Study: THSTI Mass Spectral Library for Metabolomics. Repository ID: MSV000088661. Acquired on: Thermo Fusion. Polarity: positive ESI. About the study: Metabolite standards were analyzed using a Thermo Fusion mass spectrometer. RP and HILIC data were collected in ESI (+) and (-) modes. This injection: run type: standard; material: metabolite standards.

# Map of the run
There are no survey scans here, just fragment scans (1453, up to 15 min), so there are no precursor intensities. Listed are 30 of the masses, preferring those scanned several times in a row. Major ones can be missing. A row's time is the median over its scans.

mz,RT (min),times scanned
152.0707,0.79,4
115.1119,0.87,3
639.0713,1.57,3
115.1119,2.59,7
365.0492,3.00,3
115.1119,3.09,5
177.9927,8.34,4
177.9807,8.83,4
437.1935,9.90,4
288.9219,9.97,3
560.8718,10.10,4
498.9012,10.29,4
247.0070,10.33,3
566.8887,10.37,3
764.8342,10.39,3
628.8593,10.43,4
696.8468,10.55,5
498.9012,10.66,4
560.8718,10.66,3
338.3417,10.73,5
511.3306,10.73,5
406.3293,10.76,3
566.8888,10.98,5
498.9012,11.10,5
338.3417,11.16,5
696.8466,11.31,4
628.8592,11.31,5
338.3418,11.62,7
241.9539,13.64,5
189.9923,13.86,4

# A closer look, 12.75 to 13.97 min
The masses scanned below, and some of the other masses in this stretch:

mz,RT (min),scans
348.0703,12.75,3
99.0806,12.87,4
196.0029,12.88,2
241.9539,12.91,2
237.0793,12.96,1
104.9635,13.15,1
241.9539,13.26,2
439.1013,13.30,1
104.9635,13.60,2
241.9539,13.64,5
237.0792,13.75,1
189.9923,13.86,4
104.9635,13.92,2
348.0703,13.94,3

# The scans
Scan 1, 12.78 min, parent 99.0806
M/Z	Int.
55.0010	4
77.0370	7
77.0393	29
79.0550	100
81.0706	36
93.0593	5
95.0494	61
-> C6H11O+; most likely C6H10O as [M+H]+. No structure assigned.

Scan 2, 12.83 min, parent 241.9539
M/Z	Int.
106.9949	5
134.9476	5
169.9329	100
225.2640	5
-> Reads as inorganic or metal-containing ion.

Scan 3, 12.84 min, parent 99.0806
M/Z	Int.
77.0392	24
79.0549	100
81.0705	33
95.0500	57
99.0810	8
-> C6H11O+; most likely C6H10O as [M+H]+. No structure assigned.

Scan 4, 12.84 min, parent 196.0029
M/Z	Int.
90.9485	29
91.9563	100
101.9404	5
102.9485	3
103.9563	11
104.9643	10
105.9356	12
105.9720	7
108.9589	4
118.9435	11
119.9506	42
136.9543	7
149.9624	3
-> Reads as inorganic or metal-containing ion.

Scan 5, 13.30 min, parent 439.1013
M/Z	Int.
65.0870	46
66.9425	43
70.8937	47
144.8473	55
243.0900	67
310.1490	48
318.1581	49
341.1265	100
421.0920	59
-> C17H20N4O8P+; most likely C17H19N4O8P as [M+H]+. No structure assigned. Much of the strong signal is not assigned to this ion.

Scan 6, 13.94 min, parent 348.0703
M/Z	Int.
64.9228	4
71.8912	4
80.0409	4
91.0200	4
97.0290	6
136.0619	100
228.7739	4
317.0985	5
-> [M+H]+ of C10H14N5O7P; best candidate, uncertain: adenosine 5'-monophosphate, Nc1ncnc2c1ncn2C1OC(COP(=O)(O)O)C(O)C1O.
Candidates for C10H14N5O7P [M+H]+, with the chance of each: adenosine 5'-monophosphate, Nc1ncnc2c1ncn2C1OC(COP(=O)(O)O)C(O)C1O 0.61; 2'-Adenylic acid, Nc1ncnc2c1ncn2C1OC(CO)C(O)C1OP(=O)(O)O 0.05; 3'-AMP, Nc1ncnc2c1ncn2C1OC(CO)C(OP(=O)(O)O)C1O 0.03; something else 0.31
Peak assignments: 97.0290 C5H5O2+; 136.0619 C5H6N5+

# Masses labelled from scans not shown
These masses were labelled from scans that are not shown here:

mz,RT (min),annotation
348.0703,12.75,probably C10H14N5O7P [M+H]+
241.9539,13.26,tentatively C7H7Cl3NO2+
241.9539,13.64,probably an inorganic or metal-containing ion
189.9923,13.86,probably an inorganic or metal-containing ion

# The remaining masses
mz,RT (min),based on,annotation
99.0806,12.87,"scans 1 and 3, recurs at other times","probably C6H10O [M+H]+ (perhaps background, or a peak's tail)"
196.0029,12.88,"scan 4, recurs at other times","probably an inorganic or metal-containing ion (perhaps background, or a peak's tail)"
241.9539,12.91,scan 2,probably an inorganic or metal-containing ion
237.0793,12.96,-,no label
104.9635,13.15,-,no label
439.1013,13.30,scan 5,probably C17H19N4O8P [M+H]+ (the spectrum may be mixed)
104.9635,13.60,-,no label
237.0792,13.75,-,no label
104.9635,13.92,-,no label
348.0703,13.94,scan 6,"tentatively adenosine 5'-monophosphate, C10H14N5O7P [M+H]+"